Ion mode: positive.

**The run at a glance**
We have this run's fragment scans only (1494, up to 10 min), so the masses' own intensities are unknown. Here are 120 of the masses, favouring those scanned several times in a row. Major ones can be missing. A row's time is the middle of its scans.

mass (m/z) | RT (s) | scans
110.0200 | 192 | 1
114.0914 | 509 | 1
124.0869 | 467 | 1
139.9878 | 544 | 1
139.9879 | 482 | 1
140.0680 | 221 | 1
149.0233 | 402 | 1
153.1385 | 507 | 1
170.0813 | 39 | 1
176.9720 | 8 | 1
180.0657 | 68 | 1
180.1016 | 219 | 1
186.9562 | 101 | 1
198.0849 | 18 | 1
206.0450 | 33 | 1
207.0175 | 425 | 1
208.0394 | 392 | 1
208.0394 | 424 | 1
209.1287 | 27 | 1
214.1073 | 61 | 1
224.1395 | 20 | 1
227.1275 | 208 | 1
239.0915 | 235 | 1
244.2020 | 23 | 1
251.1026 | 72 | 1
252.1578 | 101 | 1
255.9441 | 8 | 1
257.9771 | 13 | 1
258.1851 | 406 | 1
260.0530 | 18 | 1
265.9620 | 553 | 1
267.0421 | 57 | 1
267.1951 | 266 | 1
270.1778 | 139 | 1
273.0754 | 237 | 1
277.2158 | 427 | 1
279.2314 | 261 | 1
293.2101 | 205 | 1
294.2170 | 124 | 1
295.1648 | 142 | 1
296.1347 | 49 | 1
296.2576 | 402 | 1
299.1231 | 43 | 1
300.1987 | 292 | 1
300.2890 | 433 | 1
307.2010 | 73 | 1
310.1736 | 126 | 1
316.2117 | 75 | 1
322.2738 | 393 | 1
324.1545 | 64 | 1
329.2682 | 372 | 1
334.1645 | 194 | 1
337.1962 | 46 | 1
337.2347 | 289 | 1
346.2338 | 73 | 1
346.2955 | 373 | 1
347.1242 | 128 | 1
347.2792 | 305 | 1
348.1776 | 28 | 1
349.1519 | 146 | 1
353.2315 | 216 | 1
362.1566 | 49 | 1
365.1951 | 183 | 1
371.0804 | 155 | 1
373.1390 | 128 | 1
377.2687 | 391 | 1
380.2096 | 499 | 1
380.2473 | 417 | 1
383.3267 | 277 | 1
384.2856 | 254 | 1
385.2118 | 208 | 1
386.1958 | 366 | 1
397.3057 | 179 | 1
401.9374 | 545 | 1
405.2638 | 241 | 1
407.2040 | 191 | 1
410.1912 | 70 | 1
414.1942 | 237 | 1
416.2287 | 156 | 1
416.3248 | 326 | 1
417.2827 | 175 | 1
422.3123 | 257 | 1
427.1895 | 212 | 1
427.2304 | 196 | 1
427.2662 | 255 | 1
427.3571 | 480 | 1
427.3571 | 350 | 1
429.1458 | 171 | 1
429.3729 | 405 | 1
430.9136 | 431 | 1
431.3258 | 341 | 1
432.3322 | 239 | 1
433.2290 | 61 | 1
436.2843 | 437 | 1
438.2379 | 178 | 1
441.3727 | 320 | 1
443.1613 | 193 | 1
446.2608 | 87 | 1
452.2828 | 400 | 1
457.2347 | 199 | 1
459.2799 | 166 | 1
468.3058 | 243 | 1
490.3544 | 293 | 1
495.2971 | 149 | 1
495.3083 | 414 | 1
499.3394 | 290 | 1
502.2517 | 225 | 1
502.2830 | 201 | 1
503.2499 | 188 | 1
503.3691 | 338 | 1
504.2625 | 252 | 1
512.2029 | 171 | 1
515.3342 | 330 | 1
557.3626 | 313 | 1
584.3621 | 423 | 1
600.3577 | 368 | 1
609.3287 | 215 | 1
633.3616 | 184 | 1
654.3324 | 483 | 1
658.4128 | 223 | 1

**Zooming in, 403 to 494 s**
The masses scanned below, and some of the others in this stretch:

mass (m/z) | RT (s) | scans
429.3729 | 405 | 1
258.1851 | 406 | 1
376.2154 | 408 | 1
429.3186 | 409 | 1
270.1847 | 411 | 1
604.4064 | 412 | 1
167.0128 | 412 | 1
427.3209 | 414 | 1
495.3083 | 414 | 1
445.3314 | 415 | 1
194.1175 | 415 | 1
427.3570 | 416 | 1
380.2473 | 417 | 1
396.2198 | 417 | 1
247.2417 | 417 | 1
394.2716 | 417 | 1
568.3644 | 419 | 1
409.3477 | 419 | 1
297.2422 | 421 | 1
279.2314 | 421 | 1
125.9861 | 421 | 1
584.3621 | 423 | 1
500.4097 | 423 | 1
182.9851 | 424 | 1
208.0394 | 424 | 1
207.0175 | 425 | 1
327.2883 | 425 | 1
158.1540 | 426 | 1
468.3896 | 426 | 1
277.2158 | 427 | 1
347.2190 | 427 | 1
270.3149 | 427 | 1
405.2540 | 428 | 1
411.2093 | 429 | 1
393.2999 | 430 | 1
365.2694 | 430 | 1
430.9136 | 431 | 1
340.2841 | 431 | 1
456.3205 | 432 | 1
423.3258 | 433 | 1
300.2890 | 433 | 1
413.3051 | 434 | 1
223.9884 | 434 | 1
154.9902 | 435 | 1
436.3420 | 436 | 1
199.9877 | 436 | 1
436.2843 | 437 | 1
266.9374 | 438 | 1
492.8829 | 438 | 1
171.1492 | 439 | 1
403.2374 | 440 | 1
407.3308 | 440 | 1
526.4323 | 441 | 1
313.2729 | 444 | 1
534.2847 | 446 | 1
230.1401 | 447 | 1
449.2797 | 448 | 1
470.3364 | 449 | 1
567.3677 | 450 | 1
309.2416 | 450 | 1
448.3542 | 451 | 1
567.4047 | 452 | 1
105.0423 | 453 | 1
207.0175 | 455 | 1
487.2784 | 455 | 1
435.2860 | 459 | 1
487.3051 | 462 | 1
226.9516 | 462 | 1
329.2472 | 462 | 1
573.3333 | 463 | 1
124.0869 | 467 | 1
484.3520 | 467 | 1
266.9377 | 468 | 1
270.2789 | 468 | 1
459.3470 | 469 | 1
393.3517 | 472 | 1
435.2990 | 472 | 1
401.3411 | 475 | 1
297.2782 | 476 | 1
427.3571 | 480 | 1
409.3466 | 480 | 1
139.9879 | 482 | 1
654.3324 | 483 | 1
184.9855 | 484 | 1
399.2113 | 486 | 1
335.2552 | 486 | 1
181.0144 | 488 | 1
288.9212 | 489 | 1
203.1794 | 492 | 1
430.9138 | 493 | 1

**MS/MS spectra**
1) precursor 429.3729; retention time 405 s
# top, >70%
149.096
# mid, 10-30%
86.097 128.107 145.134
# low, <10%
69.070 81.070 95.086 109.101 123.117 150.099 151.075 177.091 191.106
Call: Low-mass fragments fit 149.096 C10H13O+, 145.134 C7H17N2O+, 128.107 C7H14NO+, 95.086 C7H11+, 86.097 C5H12N+.

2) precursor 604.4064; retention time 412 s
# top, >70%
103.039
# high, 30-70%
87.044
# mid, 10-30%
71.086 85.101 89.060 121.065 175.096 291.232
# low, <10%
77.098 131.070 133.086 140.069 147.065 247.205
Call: Tentatively CCCCCCCCCc1ccc(OCCOCCOCCOCCOCCOCCOCCOCC(=O)O)cc1 (C31H54O10, [M+NH4]+). Confidence 0.50. Class: Phenol ethers.
Possible structures for C31H54O10 [M+NH4]+ (probability):
CCCCCCCCCc1ccc(OCCOCCOCCOCCOCCOCCOCCOCC(=O)O)cc1 0.50
CCC(C)CCC(CC)c1ccc(OCCOCCOCCOCCOCCOCCOCCOCC(=O)O)cc1 0.07
other 0.43

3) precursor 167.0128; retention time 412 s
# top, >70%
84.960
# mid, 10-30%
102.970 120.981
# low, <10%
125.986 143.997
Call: Likely inorganic or metal-containing ion. Confidence 0.80.

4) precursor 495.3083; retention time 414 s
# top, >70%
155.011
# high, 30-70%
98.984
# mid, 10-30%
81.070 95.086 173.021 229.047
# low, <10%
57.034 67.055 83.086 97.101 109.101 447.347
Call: Likely formula C24H47O8P ([M+H]+, ion C24H48O8P+). Confidence 0.99.

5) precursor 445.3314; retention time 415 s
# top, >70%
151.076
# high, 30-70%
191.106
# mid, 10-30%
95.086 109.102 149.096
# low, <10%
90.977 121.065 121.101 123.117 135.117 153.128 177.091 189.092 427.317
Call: Assigned ions: 191.106 C12H15O2+, 151.076 C9H11O2+, 149.096 C10H13O+, 95.086 C7H11+. Likely formula C28H44O4 ([M+H]+, ion C28H45O4+). Confidence 0.83. Class: Prenol lipids.

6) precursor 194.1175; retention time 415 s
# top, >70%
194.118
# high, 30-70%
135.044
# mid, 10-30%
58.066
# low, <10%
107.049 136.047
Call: Neutral losses: C3H9N to 135.044. Assigned product ions: 135.044 C8H7O2+, 107.049 C7H7O+, 58.066 C3H8N+. Tentatively (4-carboxyphenyl)methyl-trimethylazanium, C[N+](C)(C)Cc1ccc(C(=O)O)cc1 (C11H16NO2, [M]+). Confidence 0.58.
Possible structures for C11H16NO2 [M]+ (probability):
(4-carboxyphenyl)methyl-trimethylazanium, C[N+](C)(C)Cc1ccc(C(=O)O)cc1 0.58
(3-carboxyphenyl)methyl-trimethylazanium, C[N+](C)(C)Cc1cccc(C(=O)O)c1 0.06
other 0.36

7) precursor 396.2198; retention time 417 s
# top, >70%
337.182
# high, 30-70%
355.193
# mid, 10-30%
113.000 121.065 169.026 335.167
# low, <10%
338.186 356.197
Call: Tentative formulas, best first: C21H34NO4S+ 0.56. If right, neutral C21H33NO4S, [M+H]+. Assuming C21H34NO4S+: fragment formulas: 355.193 C19H31O4S+, 337.182 C19H29O3S+.

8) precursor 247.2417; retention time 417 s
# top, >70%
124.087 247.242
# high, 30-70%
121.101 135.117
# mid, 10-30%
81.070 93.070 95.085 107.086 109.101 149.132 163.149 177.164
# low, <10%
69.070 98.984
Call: Assigned ions: 135.117 C10H15+, 121.101 C9H13+, 109.101 C8H13+, 95.085 C7H11+. Composition C18H31+; not identified further. Confidence 1.00.

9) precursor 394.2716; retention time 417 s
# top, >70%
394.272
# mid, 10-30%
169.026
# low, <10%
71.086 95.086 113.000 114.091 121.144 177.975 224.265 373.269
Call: Ion formula probably C19H41NO5P+. Confidence 0.54.

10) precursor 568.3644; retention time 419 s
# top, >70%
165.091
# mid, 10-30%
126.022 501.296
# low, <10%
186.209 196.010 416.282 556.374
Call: Likely formula C31H53NO6S ([M+H]+, ion C31H54NO6S+). Confidence 0.90. Class: Prenol lipids.
Possible structures for C31H53NO6S [M+H]+ (probability):
Cc1c(C)c2c(c(C)c1O)CCC(C)(CCCC(C)CCCC(C)CCCC(C)C(=O)NCCS(=O)(=O)O)O2 (in silico) 0.19
other 0.81

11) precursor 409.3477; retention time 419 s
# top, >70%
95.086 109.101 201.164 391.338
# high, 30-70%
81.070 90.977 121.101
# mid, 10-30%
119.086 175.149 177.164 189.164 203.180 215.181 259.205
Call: Neutral losses: H2O to 391.338. Low-mass fragments fit 121.101 C9H13+, 119.086 C9H11+, 109.101 C8H13+, 95.086 C7H11+, 81.070 C6H9+. Tentative formulas, best first: C29H45O+ 0.87.

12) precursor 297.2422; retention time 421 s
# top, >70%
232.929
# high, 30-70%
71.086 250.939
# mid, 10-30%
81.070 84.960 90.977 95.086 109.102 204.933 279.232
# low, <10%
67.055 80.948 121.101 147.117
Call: Neutral losses: H2O to 279.232. Composition C18H33O3+; not identified further. Some main peaks are unassigned, so the spectrum may be mixed.

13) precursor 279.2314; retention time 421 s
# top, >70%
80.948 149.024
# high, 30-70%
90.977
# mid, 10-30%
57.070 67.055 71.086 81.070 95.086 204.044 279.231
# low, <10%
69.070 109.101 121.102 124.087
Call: Composition C18H31O2+; not identified further. Some main peaks are unassigned, so the spectrum may be mixed.

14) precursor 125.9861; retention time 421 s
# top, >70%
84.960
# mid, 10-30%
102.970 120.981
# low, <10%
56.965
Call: Probably not a sample metabolite as such: calcium adduct ion, CaC3H4NO2+. Confidence 0.65.

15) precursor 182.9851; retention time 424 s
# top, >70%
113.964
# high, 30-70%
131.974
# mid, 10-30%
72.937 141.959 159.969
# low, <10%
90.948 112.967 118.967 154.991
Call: Likely inorganic or metal-containing ion. Confidence 0.80.

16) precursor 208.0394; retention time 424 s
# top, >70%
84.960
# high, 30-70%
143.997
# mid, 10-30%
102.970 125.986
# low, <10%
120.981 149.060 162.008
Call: Probably not a sample metabolite as such: calcium adduct ion, CaC7H10N3O2+. Confidence 0.80.

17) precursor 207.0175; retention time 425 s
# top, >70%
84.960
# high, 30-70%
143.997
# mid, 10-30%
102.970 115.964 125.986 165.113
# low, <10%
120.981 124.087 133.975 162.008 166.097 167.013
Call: Likely inorganic or metal-containing ion. Confidence 0.80.

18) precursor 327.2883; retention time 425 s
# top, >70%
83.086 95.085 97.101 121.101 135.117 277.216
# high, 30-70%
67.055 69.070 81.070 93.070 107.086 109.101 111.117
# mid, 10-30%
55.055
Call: Fragment formulas: 135.117 C10H15+, 121.101 C9H13+. Likely formula C20H38O3 ([M+H]+, ion C20H39O3+). Confidence 0.82.

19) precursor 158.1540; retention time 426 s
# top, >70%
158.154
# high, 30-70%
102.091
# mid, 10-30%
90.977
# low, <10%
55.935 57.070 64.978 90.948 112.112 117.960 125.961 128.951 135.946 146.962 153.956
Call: Neutral losses: C2H6O to 112.112, C4H8 to 102.091. Likely formula C9H19NO ([M+H]+, ion C9H20NO+).

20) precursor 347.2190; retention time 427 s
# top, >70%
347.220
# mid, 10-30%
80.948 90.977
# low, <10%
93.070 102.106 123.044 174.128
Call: Ion formula probably C19H32NaO4+. This ion alone may not settle the call.

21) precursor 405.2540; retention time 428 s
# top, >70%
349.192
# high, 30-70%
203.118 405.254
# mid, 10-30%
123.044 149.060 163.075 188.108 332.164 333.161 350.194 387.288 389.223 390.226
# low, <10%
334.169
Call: Neutral losses: C4H8 to 349.192. Ion formula probably C26H33N2O2+. Confidence 0.74.

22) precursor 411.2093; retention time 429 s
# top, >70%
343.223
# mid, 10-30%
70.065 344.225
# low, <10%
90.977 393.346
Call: Low-mass fragments fit 70.065 C4H8N+. Tentative formulas, best first: C18H32N2NaO7+ 0.09.

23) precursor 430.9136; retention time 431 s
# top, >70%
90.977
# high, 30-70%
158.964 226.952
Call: Likely salt cluster ion. Confidence 0.84.

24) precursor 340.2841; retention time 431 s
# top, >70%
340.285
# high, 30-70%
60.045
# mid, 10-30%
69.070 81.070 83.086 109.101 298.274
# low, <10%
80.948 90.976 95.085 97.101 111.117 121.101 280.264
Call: Neutral losses: C2H2O to 298.274. Peaks explained: 298.274 C18H36NO2+, 109.101 C8H13+, 83.086 C6H11+, 81.070 C6H9+, 69.070 C5H9+, 60.045 C2H6NO+. Likely formula C20H37NO3 ([M+H]+, ion C20H38NO3+). Confidence 0.74. Class: Fatty Acyls.

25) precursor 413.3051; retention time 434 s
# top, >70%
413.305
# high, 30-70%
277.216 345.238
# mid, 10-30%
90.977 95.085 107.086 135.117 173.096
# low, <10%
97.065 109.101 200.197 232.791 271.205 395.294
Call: Neutral losses: H2O to 395.294. Likely formula C27H40O3 ([M+H]+, ion C27H41O3+). Confidence 0.77.
Possible structures for C27H40O3 [M+H]+ (probability):
Calcipotriol, C=C1C(=CC=C2CCCC3(C)C2CCC3C(C)C=CC(O)C2CC2)CC(O)CC1O 0.32
COC1=CC(=O)C2(CC=C(C)C)C(=O)C1(CC=C(C)C)CC(CC=C(C)C)C2(C)C 0.16
CC(CCC1OC1(C)C)C1CCC2C3C4OC4C4=CC(=O)CCC4(C)C3CCC12C 0.14
CC(C)C(=O)CCC(C)C1CCC2C3C4OC4C4=CC(=O)CCC4(C)C3CCC12C 0.08
other 0.30

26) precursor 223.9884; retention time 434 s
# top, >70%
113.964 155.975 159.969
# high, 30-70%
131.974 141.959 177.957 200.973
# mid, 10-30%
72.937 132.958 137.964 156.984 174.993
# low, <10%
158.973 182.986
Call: Likely inorganic or metal-containing ion. Confidence 0.80.

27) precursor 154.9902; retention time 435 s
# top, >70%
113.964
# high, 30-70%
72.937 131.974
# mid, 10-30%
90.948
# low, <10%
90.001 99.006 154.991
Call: Likely inorganic or metal-containing ion. Confidence 0.80.

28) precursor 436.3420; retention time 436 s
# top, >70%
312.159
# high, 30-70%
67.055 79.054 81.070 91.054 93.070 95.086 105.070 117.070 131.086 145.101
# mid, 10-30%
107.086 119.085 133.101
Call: Composition C26H46NO4+; not identified further. Confidence 0.99.

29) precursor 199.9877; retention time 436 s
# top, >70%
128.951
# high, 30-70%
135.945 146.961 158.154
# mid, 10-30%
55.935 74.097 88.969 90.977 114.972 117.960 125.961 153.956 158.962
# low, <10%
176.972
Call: Likely inorganic or metal-containing ion. Confidence 0.80.

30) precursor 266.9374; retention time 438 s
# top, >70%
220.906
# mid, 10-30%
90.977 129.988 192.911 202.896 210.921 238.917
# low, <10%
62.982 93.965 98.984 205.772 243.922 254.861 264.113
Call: Likely inorganic or metal-containing ion. Confidence 0.80.

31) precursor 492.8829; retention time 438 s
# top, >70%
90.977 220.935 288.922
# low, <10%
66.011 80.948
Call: Likely inorganic or metal-containing ion. Confidence 0.80.

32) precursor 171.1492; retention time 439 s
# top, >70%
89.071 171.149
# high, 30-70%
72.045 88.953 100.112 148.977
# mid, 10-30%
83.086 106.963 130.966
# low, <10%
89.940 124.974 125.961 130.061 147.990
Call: Assigned product ions: 100.112 C6H14N+, 89.071 C3H9N2O+, 83.086 C6H11+, 72.045 C3H6NO+. Likely formula C9H18N2O ([M+H]+, ion C9H19N2O+). Confidence 0.89.
Possible structures for C9H18N2O [M+H]+ (probability):
3-Cyclohexyl-1,1-dimethylurea, CN(C)C(=O)NC1CCCCC1 0.32
1-Cyclohexyl-3-ethylurea, CCNC(=O)NC1CCCCC1 0.04
other 0.64

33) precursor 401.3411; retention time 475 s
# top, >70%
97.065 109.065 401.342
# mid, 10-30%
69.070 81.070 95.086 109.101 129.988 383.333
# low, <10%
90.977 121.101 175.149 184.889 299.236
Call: Composition C27H45O2+; not identified further. Confidence 1.00. Class: Steroids and steroid derivatives.

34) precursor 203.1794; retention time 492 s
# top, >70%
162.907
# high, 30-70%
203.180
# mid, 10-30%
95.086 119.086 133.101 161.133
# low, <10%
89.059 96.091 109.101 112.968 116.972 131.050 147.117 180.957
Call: Neutral losses: C3H6 to 161.133. Assigned product ions: 161.133 C12H17+, 119.086 C9H11+, 95.086 C7H11+. Ion formula probably C15H23+. Some main peaks are unassigned, so the spectrum may be mixed.

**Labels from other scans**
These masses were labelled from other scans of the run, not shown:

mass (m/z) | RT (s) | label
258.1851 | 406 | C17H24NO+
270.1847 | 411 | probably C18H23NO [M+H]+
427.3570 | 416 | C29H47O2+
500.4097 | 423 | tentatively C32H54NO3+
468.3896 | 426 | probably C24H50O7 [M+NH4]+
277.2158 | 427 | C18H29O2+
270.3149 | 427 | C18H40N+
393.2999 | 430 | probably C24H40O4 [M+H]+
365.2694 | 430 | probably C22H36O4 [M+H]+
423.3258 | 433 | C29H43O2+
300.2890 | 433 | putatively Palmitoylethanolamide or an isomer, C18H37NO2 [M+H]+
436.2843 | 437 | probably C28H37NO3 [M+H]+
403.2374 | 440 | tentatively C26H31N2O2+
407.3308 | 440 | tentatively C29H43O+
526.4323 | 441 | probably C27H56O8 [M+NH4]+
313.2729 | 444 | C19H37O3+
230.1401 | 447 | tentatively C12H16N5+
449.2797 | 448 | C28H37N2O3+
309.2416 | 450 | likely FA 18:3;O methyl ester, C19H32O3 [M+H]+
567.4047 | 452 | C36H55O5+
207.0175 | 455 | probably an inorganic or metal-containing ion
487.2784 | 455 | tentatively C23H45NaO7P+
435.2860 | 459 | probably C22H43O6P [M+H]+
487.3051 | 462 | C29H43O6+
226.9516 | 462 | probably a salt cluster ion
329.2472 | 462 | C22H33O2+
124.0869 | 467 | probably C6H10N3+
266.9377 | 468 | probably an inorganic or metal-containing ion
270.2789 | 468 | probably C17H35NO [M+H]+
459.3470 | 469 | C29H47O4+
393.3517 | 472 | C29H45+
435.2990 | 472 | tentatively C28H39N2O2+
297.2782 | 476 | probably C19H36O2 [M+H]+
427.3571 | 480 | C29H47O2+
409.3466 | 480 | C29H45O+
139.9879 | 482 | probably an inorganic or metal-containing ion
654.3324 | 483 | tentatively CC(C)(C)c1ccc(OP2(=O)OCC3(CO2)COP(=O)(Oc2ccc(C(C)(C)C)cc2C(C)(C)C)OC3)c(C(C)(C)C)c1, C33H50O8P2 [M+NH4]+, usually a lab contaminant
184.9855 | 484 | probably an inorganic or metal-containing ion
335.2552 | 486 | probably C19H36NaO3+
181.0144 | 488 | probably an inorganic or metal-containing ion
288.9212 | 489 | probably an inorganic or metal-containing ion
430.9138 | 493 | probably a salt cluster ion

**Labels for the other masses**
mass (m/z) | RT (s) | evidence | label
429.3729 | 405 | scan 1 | not assigned
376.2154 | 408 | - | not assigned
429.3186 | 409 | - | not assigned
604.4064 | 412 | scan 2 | tentatively CCCCCCCCCc1ccc(OCCOCCOCCOCCOCCOCCOCCOCC(=O)O)cc1, C31H54O10 [M+NH4]+, usually a lab contaminant
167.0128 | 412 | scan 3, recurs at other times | probably an inorganic or metal-containing ion (perhaps background, or a peak's tail)
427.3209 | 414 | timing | probably [M+H-H2O]+ of the molecule that gives 445.3314 (C28H44O4)
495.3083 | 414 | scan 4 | probably C24H47O8P [M+H]+
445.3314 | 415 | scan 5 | probably C28H44O4 [M+H]+
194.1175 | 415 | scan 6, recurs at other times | tentatively (4-carboxyphenyl)methyl-trimethylazanium, C11H16NO2 [M]+, usually a lab contaminant (perhaps background, or a peak's tail)
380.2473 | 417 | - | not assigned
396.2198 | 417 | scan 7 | not assigned
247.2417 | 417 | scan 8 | C18H31+
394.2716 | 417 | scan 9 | tentatively C19H41NO5P+
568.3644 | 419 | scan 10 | probably C31H53NO6S [M+H]+
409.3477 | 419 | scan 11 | not assigned
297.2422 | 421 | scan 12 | probably C18H33O3+ (the spectrum may be mixed)
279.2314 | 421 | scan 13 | probably C18H31O2+ (the spectrum may be mixed)
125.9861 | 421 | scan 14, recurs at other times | probably a calcium adduct ion (perhaps background, or a peak's tail)
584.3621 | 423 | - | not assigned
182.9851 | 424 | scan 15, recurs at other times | probably an inorganic or metal-containing ion (perhaps background, or a peak's tail)
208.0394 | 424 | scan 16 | probably a calcium adduct ion
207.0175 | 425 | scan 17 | probably an inorganic or metal-containing ion
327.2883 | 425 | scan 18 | probably C20H38O3 [M+H]+
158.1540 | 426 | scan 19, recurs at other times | probably C9H19NO [M+H]+ (perhaps background, or a peak's tail)
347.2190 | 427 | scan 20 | tentatively C19H32NaO4+
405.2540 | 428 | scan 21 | tentatively C26H33N2O2+
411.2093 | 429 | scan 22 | not assigned
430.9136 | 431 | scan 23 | probably a salt cluster ion
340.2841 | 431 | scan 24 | probably C20H37NO3 [M+H]+
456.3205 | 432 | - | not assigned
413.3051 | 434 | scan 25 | probably C27H40O3 [M+H]+
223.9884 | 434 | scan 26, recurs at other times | probably an inorganic or metal-containing ion (perhaps background, or a peak's tail)
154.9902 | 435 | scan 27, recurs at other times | probably an inorganic or metal-containing ion (perhaps background, or a peak's tail)
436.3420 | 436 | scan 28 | C26H46NO4+
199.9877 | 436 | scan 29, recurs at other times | probably an inorganic or metal-containing ion (perhaps background, or a peak's tail)
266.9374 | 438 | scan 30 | probably an inorganic or metal-containing ion
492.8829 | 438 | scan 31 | probably an inorganic or metal-containing ion
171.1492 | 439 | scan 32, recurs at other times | probably C9H18N2O [M+H]+ (perhaps background, or a peak's tail)
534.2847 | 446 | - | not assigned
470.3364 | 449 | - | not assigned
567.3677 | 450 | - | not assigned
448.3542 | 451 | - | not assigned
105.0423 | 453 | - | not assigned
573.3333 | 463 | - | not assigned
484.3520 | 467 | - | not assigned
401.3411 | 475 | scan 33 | C27H45O2+
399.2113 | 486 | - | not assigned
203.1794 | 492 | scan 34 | tentatively C15H23+ (the spectrum may be mixed)

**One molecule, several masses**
- At 415 s, 2 masses probably come from one molecule, C28H44O4: 445.3314 [M+H]+ and 427.3209 [M+H-H2O]+.